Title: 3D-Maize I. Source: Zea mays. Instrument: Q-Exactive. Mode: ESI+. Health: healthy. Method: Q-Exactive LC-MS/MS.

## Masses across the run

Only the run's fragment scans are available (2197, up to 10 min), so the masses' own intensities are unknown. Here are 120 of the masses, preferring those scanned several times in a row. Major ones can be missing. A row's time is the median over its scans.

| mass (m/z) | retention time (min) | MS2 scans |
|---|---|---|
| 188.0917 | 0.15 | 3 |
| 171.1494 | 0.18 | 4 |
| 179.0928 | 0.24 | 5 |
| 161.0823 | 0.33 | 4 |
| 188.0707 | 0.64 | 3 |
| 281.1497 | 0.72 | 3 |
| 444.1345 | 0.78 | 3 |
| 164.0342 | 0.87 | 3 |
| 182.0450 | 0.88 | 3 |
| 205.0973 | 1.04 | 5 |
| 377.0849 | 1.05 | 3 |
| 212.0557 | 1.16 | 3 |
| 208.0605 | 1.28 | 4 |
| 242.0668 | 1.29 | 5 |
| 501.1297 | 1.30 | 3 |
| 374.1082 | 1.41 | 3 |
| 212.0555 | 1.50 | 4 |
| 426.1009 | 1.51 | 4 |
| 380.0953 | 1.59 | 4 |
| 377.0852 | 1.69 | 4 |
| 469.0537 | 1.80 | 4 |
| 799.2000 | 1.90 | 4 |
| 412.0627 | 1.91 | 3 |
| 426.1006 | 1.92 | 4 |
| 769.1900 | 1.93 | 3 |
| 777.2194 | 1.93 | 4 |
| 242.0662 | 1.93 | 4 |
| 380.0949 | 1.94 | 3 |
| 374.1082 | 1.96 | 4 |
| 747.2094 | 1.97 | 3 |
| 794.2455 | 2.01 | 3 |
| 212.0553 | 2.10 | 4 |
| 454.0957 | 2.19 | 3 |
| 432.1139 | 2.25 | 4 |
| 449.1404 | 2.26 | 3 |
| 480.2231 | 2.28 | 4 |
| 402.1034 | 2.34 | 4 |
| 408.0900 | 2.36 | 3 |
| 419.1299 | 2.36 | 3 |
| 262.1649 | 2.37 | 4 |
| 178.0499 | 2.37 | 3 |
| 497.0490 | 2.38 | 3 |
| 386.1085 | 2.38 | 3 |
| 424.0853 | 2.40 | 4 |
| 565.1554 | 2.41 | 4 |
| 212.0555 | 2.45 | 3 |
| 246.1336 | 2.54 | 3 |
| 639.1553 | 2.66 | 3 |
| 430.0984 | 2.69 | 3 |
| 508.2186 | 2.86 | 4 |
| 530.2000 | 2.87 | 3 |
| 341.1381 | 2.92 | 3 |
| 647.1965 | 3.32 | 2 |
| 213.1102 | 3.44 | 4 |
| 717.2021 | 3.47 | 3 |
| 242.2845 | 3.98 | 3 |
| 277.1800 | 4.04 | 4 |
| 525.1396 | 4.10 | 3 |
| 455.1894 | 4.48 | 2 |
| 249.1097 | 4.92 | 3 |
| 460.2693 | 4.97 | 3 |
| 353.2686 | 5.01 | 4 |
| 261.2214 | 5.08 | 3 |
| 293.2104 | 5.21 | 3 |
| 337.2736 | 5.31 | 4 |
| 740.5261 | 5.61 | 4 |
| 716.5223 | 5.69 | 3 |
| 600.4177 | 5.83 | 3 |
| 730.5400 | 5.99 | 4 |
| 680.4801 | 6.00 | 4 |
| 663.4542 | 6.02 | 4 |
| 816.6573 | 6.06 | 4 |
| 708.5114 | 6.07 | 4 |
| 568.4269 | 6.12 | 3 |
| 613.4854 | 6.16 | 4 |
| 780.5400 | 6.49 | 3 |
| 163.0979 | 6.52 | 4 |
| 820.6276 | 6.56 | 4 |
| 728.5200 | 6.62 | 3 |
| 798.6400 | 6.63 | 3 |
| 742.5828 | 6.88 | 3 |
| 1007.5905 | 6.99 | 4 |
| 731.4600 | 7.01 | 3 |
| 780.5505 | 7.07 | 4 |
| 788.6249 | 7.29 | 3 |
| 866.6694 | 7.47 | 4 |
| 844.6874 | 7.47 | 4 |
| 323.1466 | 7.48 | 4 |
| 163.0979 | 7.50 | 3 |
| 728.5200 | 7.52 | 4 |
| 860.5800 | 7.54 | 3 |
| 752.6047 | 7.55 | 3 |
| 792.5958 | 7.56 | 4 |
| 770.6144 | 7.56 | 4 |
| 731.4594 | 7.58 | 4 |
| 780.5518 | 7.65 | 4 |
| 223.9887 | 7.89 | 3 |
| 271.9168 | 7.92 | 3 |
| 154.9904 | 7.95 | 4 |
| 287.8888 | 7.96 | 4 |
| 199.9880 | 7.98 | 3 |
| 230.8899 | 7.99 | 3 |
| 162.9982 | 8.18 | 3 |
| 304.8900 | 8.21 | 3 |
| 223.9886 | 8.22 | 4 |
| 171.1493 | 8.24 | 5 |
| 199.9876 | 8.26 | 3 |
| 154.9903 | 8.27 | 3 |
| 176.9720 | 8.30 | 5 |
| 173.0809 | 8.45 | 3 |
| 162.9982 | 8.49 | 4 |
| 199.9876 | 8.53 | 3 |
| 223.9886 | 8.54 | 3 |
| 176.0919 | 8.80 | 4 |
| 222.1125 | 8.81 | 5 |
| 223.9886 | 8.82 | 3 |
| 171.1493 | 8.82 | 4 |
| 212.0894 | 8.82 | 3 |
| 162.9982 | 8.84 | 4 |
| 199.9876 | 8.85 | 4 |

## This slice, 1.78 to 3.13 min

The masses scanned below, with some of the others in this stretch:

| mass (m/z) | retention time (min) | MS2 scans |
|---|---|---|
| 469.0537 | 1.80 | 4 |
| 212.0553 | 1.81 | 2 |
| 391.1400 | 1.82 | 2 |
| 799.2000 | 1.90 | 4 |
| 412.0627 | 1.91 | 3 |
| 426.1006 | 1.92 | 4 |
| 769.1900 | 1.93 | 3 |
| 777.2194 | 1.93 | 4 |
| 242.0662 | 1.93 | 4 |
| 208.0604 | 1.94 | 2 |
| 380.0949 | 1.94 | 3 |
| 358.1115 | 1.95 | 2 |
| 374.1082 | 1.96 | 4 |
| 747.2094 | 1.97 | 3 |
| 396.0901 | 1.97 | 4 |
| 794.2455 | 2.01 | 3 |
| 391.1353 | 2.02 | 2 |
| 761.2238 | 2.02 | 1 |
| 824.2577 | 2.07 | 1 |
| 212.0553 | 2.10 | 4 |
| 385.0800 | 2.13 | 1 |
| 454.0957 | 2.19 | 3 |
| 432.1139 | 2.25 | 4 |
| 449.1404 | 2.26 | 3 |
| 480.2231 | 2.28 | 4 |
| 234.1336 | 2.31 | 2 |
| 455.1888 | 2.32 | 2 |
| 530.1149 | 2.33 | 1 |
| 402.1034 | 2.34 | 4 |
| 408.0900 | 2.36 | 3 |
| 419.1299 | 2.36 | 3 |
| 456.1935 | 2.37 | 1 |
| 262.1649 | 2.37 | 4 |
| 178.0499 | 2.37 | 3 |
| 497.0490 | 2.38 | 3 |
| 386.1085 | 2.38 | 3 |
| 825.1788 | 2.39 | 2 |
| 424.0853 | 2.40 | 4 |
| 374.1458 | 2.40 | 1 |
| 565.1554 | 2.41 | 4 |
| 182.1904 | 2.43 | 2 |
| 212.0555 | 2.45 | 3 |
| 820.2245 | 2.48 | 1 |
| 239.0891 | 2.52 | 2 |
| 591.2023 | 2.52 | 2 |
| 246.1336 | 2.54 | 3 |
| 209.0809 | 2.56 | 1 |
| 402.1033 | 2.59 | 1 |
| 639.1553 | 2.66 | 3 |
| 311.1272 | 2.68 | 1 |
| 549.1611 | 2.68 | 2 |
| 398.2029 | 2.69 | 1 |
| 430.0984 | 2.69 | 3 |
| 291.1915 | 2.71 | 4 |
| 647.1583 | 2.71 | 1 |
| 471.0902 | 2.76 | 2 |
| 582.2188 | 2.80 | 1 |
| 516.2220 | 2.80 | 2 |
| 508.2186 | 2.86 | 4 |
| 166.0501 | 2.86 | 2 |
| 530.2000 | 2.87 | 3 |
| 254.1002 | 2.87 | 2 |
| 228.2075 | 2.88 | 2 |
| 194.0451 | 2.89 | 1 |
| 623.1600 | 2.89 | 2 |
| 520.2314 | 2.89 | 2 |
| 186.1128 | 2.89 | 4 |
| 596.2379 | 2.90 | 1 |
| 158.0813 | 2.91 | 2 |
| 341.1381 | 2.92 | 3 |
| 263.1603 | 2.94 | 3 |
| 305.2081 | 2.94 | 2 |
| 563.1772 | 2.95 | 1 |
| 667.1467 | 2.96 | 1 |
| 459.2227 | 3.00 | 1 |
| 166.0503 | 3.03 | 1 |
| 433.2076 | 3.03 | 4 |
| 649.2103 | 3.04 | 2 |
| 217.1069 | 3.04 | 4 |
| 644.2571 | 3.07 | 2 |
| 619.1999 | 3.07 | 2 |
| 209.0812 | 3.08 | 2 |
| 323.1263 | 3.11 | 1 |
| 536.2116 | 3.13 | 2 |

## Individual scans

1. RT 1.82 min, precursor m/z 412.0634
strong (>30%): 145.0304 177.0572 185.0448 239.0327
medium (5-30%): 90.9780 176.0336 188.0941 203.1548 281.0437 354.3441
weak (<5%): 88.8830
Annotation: [M+K]+ of C15H19NO10; probably DIMBOA + O-Hex, COc1ccc2c(c1)OC(OC1OC(CO)C(O)C(O)C1O)C(=O)N2O or a near isomer. Another ion of the same compound would help confirm this.
Fragment ions: 177.0572 C13H7N+•; 185.0448 C8H9O5+; 239.0327 C9H12KO5+; 281.0437 C11H14KO6+

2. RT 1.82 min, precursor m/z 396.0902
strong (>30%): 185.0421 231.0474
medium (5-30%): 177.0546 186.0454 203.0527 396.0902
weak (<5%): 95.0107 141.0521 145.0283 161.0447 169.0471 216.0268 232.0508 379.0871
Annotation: [M+Na]+ of C15H19NO10; probably DIMBOA + O-Hex, COc1ccc2c(c1)OC(OC1OC(CO)C(O)C(O)C1O)C(=O)N2O or a near isomer.
Fragment ions: 177.0546 C10H9O3+; 185.0421 C6H10NaO5+; 203.0527 C6H12NaO6+; 231.0474 C7H12NaO7+; 396.0902 C15H19NNaO10+ precursor

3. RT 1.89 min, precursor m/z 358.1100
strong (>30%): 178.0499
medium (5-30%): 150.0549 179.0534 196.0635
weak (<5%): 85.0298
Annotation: Ranked ion formulas (unconfirmed): C19H20NO4S+, score 0.42.

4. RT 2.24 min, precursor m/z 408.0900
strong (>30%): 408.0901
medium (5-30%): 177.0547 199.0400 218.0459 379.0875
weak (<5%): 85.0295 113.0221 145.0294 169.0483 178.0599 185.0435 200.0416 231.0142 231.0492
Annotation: Likely formula C16H19NO10 ([M+Na]+, ion C16H19NNaO10+). Another ion of the same compound would help confirm this.
Fragment ions: 85.0295 C4H5O2+; 113.0221 C3H6NaO3+; 145.0294 C9H5O2+; 169.0483 C6H10NaO4+; 177.0547 C10H9O3+; 185.0435 C6H10NaO5+; 199.0400 C12H7O3+; 218.0459 C11H8NO4+; 231.0142 C8H7O8+; 231.0492 C7H12NaO7+; 379.0875 C15H18NNaO9+•; 408.0901 C16H19NNaO10+ precursor

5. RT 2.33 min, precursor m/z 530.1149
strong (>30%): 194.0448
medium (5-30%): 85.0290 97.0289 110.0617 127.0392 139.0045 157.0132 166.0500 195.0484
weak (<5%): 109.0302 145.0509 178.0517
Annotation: Fragments with one fitting formula: 97.0289 C5H5O2+, 85.0290 C4H5O2+.

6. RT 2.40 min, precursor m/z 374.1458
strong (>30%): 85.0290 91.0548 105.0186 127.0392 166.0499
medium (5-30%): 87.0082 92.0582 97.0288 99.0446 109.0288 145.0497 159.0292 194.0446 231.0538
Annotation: Composition C16H24NO9+; not identified further. Likely class: Organooxygen compounds.
Fragment ions: 85.0290 C4H5O2+; 87.0082 C3H3O3+; 91.0548 C7H7+; 97.0288 C5H5O2+; 99.0446 C5H7O2+; 105.0186 C3H5O4+; 109.0288 C6H5O2+; 127.0392 C6H7O3+; 145.0497 C6H9O4+; 159.0292 C6H7O5+; 166.0499 C8H8NO3+; 194.0446 C9H8NO4+

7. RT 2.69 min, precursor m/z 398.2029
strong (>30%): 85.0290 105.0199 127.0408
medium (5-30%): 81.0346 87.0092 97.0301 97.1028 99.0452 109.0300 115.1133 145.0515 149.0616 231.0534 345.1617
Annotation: Best ion formula, uncertain: C16H32NO10+. A better scan would help confirm this.

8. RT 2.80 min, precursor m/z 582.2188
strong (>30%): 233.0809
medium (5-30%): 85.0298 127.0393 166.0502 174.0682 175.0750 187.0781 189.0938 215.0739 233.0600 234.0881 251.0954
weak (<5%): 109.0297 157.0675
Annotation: Likely formula C27H32O13 ([M+NH4]+, ion C27H36NO13+).
Fragment ions: 127.0393 C6H7O3+; 166.0502 C8H8NO3+; 175.0750 C11H11O2+; 233.0600 C16H9O2+; 233.0809 C13H13O4+; 251.0954 C16H13NO2+•

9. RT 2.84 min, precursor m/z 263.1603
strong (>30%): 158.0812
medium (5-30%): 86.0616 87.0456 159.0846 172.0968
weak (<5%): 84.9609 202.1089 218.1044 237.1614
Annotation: Best ion formula, uncertain: C11H23N2O5+.
Fragment ions: 158.0812 C7H12NO3+; 172.0968 C8H14NO3+ loss of C3H9NO2
Candidates, with the chance of each: NCCOCCOCCNC(=O)CCCC(=O)O as [M+H]+: 6%; 2-(butanoylamino)-5-ethoxy-5-oxopentanoic acid, CCCC(=O)NC(CCC(=O)OCC)C(=O)O as [M+NH4]+: 6%; none of these: 88%

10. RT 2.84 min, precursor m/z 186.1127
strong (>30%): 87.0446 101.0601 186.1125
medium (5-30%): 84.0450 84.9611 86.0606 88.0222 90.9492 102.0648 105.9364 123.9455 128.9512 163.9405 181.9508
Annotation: Best ion formula, uncertain: C9H16NO3+.
Fragment ions: 84.0450 C4H6NO+; 86.0606 C4H8NO+; 87.0446 C4H7O2+ loss of C5H9NO; 101.0601 C5H9O2+ loss of C4H7NO; 186.1125 C9H16NO3+ precursor

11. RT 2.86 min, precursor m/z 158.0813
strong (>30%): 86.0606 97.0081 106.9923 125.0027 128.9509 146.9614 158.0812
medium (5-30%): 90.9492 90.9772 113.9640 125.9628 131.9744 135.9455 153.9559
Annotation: Composition C7H12NO3+; not identified further. Another ion of the same compound would help confirm this. Some main peaks are unassigned, so the spectrum may be mixed.

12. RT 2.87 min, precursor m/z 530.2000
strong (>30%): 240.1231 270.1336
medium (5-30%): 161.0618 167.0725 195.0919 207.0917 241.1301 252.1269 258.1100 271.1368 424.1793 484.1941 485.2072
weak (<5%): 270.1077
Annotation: Best ion formula, uncertain: C25H33NNaO10+. Another ion of the same compound would help confirm this.
Fragment ions: 240.1231 C12H18NO4+; 258.1100 C13H17NNaO3+; 270.1336 C13H20NO5+; 484.1941 C24H31NNaO8+ loss of CH2O2

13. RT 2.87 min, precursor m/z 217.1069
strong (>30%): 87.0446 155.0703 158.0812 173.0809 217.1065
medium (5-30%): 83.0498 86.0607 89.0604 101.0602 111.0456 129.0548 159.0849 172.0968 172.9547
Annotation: Composition C10H17O5+; not identified further. A better scan would help confirm this.

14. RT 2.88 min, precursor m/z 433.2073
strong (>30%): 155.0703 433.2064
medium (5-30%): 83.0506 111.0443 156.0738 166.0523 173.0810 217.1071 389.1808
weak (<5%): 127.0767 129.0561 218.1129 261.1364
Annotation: [M+H]+ of C20H32O10; best candidate, uncertain: 1,4,7,14,17,20-hexaoxacyclohexacosane-8,13,21,26-tetrone, O=C1CCCCC(=O)OCCOCCOC(=O)CCCCC(=O)OCCOCCO1. Likely class: Carboxylic acids and derivatives.
Fragment ions: 111.0443 C6H7O2+; 155.0703 C8H11O3+; 173.0810 C8H13O4+; 217.1071 C10H17O5+; 389.1808 C18H29O9+ loss of C2H4O; 433.2064 C20H33O10+ precursor
Candidates for C20H32O10 [M+H]+, with the chance of each: 1,4,7,14,17,20-hexaoxacyclohexacosane-8,13,21,26-tetrone, O=C1CCCCC(=O)OCCOCCOC(=O)CCCCC(=O)OCCOCCO1: 66%; none of these: 34%

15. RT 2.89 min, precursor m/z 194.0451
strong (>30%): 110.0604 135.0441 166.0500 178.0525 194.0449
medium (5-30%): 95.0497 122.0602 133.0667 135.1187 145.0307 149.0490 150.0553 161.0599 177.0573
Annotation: Composition C9H8NO4+; not identified further. A better scan would help confirm this.
Fragment ions: 95.0497 C6H7O+ loss of C3HNO3; 110.0604 C6H8NO+ loss of C3O3; 122.0602 C7H8NO+ loss of C2O3; 135.0441 C8H7O2+ loss of CHNO2; 150.0553 C8H8NO2+ loss of CO2; 166.0500 C8H8NO3+ loss of CO; 194.0449 C9H8NO4+ precursor

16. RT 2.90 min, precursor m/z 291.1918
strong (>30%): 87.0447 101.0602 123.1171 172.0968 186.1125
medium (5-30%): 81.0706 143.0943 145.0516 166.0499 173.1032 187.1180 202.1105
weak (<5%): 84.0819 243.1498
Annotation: Ranked ion formulas (unconfirmed): C13H27N2O5+, score 0.59. If right, neutral C13H26N2O5, [M+H]+. If C13H27N2O5+: fragments: 186.1125 C9H16NO3+, 172.0968 C8H14NO3+, 123.1171 C9H15+, 101.0602 C5H9O2+, 87.0447 C4H7O2+, 84.0819 C5H10N+, 81.0706 C6H9+.

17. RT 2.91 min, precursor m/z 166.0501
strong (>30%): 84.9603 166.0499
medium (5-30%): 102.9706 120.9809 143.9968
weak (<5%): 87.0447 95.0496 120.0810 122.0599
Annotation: Probably not a sample metabolite as such: calcium adduct ion, CaC2H12N3O3+.

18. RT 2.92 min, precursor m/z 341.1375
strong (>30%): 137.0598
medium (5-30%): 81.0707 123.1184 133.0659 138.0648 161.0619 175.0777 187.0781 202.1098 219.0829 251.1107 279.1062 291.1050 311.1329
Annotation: Best ion formula, uncertain: C20H21O5+. A better scan would help confirm this. Some main peaks are unassigned, so the spectrum may be mixed.

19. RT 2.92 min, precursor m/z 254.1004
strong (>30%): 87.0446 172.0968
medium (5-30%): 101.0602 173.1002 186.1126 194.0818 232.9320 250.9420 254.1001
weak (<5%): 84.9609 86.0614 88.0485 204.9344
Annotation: [M+Na]+ of C10H17NO5; best candidate, uncertain: 2-[acetyl(2-acetyloxyethyl)amino]ethyl acetate, CC(=O)OCCN(CCOC(C)=O)C(C)=O. Likely class: Carboxylic acids and derivatives.
Fragment ions: 87.0446 C4H7O2+; 101.0602 C5H9O2+; 172.0968 C8H14NO3+ loss of C2H3NaO2; 186.1126 C9H16NO3+ loss of CHNaO2; 194.0818 C10H12NO3+; 254.1001 C10H17NNaO5+ precursor
Candidates for C10H17NO5 [M+Na]+, with the chance of each: 2-[acetyl(2-acetyloxyethyl)amino]ethyl acetate, CC(=O)OCCN(CCOC(C)=O)C(C)=O: 64%; none of these: 36%

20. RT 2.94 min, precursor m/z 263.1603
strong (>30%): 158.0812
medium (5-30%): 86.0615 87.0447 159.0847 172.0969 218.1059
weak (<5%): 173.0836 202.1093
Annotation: Best ion formula, uncertain: C11H23N2O5+.
Fragment ions: 87.0447 C4H7O2+; 158.0812 C7H12NO3+; 172.0969 C8H14NO3+ loss of C3H9NO2
Candidates, with the chance of each: NCCOCCOCCNC(=O)CCCC(=O)O as [M+H]+: 6%; 2-(butanoylamino)-5-ethoxy-5-oxopentanoic acid, CCCC(=O)NC(CCC(=O)OCC)C(=O)O as [M+NH4]+: 6%; none of these: 88%

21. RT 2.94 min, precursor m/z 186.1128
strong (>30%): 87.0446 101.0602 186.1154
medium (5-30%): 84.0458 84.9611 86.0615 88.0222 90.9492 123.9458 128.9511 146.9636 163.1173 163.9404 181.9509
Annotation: Best ion formula, uncertain: C9H16NO3+.
Fragment ions: 87.0446 C4H7O2+ loss of C5H9NO; 101.0602 C5H9O2+ loss of C4H7NO

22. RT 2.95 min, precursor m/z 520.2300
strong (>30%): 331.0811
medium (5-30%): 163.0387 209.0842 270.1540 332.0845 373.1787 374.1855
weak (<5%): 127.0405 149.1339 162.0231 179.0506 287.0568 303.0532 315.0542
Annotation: Likely formula C22H37N3O9S ([M+H]+, ion C22H38N3O9S+). Likely class: Carboxylic acids and derivatives. A better scan would help confirm this.
Fragment ions: 163.0387 C9H7O3+; 179.0506 C13H7O+; 270.1540 C14H24NO2S+; 331.0811 C9H19N2O9S+; 374.1855 C14H32NO8S+

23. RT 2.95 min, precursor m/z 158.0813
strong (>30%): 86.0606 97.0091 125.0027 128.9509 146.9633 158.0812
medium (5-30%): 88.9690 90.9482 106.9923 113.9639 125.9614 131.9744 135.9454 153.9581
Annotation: Composition C7H12NO3+; not identified further. Another ion of the same compound would help confirm this. Some main peaks are unassigned, so the spectrum may be mixed.

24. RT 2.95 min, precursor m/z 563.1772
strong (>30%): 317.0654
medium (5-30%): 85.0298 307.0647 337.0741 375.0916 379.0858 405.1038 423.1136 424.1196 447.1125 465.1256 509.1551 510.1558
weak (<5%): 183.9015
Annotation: Likely formula C27H30O13 ([M+H]+, ion C27H31O13+).
Fragment ions: 317.0654 C16H13O7+; 375.0916 C15H19O11+; 405.1038 C16H21O12+; 423.1136 C16H23O13+; 447.1125 C18H23O13+

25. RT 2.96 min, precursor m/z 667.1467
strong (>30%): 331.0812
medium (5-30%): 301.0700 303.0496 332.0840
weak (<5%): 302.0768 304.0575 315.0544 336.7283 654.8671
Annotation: Ranked ion formulas (unconfirmed): C27H32NaO18+, score 0.49.

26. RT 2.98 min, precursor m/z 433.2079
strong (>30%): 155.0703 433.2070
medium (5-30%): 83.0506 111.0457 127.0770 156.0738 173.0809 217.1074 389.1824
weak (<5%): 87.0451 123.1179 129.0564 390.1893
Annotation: Likely formula C20H32O10 ([M+H]+, ion C20H33O10+). A better scan would help confirm this.
Fragment ions: 155.0703 C8H11O3+; 173.0809 C8H13O4+; 217.1074 C10H17O5+; 389.1824 C18H29O9+ loss of C2H4O; 433.2070 C20H33O10+ precursor
Candidates for C20H32O10 [M+H]+, with the chance of each: 1,4,7,14,17,20-hexaoxacyclohexacosane-8,13,21,26-tetrone, O=C1CCCCC(=O)OCCOCCOC(=O)CCCCC(=O)OCCOCCO1: 21%; none of these: 79%

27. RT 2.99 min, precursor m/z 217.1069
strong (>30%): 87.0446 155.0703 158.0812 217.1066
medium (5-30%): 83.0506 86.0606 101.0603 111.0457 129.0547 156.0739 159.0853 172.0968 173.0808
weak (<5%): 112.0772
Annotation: Composition C10H17O5+; not identified further. Possibly formed in the source.

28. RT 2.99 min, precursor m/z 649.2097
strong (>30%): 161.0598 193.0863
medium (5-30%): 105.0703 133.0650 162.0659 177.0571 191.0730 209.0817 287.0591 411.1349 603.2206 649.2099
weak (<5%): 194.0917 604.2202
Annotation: Fragments with one fitting formula: 105.0703 C8H9+.

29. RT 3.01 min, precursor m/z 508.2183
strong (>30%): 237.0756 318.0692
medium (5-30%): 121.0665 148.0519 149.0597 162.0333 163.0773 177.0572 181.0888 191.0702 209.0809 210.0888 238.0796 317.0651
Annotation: Best ion formula, uncertain: C25H34NO10+.
Fragment ions: 148.0519 C9H8O2+•; 149.0597 C9H9O2+; 177.0572 C13H7N+•; 191.0702 C11H11O3+; 209.0809 C11H13O4+; 237.0756 C12H13O5+; 317.0651 C16H13O7+

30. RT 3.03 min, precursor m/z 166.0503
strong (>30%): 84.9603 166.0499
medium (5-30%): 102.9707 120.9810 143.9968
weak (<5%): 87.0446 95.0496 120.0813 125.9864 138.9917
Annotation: Probably not a sample metabolite as such: calcium adduct ion, CaC2H12N3O3+.

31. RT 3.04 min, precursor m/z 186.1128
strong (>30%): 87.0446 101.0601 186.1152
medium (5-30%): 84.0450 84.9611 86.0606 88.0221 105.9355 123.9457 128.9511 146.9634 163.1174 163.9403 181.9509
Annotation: Best ion formula, uncertain: C9H16NO3+.
Fragment ions: 84.0450 C4H6NO+; 86.0606 C4H8NO+; 87.0446 C4H7O2+ loss of C5H9NO; 101.0601 C5H9O2+ loss of C4H7NO; 186.1152 C9H16NO3+ precursor

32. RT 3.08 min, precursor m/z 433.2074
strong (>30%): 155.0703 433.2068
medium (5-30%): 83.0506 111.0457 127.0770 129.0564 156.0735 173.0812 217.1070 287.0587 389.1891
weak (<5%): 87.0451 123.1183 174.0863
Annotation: Likely formula C20H32O10 ([M+H]+, ion C20H33O10+). A better scan would help confirm this.
Fragment ions: 155.0703 C8H11O3+; 173.0812 C8H13O4+; 217.1070 C10H17O5+; 433.2068 C20H33O10+ precursor
Candidates for C20H32O10 [M+H]+, with the chance of each: 1,4,7,14,17,20-hexaoxacyclohexacosane-8,13,21,26-tetrone, O=C1CCCCC(=O)OCCOCCOC(=O)CCCCC(=O)OCCOCCO1: 21%; none of these: 79%

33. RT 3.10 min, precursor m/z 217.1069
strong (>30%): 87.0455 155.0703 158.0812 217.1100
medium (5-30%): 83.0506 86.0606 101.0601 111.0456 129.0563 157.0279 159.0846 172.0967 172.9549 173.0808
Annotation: Best ion formula, uncertain: C10H17O5+. Possibly formed in the source.

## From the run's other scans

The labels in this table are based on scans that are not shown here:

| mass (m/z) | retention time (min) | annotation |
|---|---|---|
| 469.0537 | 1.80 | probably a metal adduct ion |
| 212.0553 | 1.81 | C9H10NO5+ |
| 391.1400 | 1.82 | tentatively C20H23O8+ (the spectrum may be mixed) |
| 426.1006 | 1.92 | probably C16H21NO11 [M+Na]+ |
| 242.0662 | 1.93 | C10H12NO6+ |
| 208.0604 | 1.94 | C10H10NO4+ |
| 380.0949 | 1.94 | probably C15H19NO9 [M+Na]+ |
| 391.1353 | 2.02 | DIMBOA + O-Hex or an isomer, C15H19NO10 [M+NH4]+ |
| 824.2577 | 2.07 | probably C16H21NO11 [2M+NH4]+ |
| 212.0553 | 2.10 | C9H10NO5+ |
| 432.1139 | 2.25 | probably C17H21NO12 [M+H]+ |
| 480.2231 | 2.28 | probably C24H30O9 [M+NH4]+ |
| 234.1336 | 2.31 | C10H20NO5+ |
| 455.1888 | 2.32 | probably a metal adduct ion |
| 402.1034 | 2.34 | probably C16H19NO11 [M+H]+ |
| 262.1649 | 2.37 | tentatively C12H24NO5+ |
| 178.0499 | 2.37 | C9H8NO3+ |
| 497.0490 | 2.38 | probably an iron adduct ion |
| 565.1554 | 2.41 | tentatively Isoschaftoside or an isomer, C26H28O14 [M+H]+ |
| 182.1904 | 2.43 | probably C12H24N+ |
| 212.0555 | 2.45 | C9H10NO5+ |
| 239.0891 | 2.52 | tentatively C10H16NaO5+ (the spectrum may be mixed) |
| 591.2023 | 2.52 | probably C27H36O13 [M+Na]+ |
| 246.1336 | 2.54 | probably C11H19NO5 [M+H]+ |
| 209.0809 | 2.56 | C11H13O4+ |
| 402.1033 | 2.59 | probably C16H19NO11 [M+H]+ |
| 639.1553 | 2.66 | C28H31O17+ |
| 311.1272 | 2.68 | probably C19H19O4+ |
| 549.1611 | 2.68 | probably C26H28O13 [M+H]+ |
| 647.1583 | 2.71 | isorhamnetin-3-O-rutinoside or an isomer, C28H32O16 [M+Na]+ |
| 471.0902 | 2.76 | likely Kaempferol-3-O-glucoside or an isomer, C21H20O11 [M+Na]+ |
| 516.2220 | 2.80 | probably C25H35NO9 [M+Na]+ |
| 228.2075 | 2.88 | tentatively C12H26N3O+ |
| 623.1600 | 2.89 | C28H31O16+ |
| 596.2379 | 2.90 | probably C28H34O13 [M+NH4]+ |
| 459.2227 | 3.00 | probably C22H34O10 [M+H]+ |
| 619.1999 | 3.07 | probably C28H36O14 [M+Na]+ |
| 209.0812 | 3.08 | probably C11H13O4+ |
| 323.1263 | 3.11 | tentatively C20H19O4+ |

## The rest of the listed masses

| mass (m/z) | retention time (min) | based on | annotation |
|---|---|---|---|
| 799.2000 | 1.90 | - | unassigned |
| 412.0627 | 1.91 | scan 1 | likely DIMBOA + O-Hex or an isomer, C15H19NO10 [M+K]+ |
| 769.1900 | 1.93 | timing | probably [2M+Na]+ of the molecule that gives 412.0627 (likely DIMBOA + O-Hex or an isomer) |
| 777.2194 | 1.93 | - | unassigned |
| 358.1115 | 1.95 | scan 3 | unassigned |
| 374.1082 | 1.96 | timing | probably [M+H]+ of the molecule that gives 412.0627 (likely DIMBOA + O-Hex or an isomer) |
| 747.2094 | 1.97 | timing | probably [2M+H]+ of the molecule that gives 391.1353 (DIMBOA + O-Hex or an isomer) |
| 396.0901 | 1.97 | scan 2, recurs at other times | likely DIMBOA + O-Hex or an isomer, C15H19NO10 [M+Na]+ (perhaps background, or a peak's tail) |
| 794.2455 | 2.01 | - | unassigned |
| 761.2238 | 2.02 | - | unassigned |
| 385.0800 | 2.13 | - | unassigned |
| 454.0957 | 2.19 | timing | probably [M+Na]+ of the molecule that gives 432.1139 (C17H21NO12) |
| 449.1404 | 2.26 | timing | probably [M+NH4]+ of the molecule that gives 432.1139 (C17H21NO12) |
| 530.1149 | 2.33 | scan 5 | unassigned |
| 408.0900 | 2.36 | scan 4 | probably C16H19NO10 [M+Na]+ |
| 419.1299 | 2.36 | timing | probably [M+NH4]+ of the molecule that gives 402.1034 (C16H19NO11) |
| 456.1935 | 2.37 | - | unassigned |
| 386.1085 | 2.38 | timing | probably [M+H]+ of the molecule that gives 408.0900 (C16H19NO10) |
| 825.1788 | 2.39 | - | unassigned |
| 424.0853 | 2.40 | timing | probably [M+Na]+ of the molecule that gives 402.1034 (C16H19NO11) |
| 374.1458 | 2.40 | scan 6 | C16H24NO9+ |
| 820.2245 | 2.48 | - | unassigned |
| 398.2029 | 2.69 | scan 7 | tentatively C16H32NO10+ |
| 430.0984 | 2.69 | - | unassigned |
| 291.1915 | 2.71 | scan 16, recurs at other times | unassigned (perhaps background, or a peak's tail) |
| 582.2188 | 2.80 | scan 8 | probably C27H32O13 [M+NH4]+ |
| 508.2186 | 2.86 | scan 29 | tentatively C25H34NO10+ |
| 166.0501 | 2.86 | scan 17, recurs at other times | probably a calcium adduct ion (perhaps background, or a peak's tail) |
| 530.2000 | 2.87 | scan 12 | tentatively C25H33NNaO10+ |
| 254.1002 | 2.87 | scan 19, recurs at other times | tentatively 2-[acetyl(2-acetyloxyethyl)amino]ethyl acetate, C10H17NO5 [M+Na]+, usually a lab contaminant (perhaps background, or a peak's tail) |
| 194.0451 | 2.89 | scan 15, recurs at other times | probably C9H8NO4+ (perhaps background, or a peak's tail) |
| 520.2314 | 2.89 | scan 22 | probably C22H37N3O9S [M+H]+ |
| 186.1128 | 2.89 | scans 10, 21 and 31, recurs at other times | tentatively C9H16NO3+ (perhaps background, or a peak's tail) |
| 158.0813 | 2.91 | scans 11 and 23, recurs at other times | probably C7H12NO3+ (the spectrum may be mixed) (perhaps background, or a peak's tail) |
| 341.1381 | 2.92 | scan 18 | tentatively C20H21O5+ (the spectrum may be mixed) |
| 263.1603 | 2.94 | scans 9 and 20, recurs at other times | tentatively C11H23N2O5+ (perhaps background, or a peak's tail) |
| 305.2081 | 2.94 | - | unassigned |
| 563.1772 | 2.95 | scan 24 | probably C27H30O13 [M+H]+ |
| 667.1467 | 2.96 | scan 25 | unassigned |
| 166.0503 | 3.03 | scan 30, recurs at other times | probably a calcium adduct ion (perhaps background, or a peak's tail) |
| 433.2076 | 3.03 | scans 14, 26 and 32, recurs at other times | tentatively 1,4,7,14,17,20-hexaoxacyclohexacosane-8,13,21,26-tetrone, C20H32O10 [M+H]+, usually a lab contaminant (perhaps background, or a peak's tail) |
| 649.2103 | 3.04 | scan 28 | unassigned |
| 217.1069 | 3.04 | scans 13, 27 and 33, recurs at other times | probably C10H17O5+ (perhaps background, or a peak's tail) |
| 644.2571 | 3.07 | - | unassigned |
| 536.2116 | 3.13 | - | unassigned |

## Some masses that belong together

- At 1.91 min, 3 masses probably come from one molecule, likely DIMBOA + O-Hex or an isomer (C15H19NO10): 412.0627 [M+K]+, 374.1082 [M+H]+ and 769.1900 [2M+Na]+.
- At 2.02 min, 2 masses probably come from one molecule, DIMBOA + O-Hex or an isomer (C15H19NO10): 391.1353 [M+NH4]+ and 747.2094 [2M+H]+.
- At 2.25 min, 3 masses probably come from one molecule, C17H21NO12: 432.1139 [M+H]+, 454.0957 [M+Na]+ and 449.1404 [M+NH4]+.
- At 2.34 min, 3 masses probably come from one molecule, C16H19NO11: 402.1034 [M+H]+, 424.0853 [M+Na]+ and 419.1299 [M+NH4]+.
- At 2.36 min, 2 masses probably come from one molecule, C16H19NO10: 408.0900 [M+Na]+ and 386.1085 [M+H]+.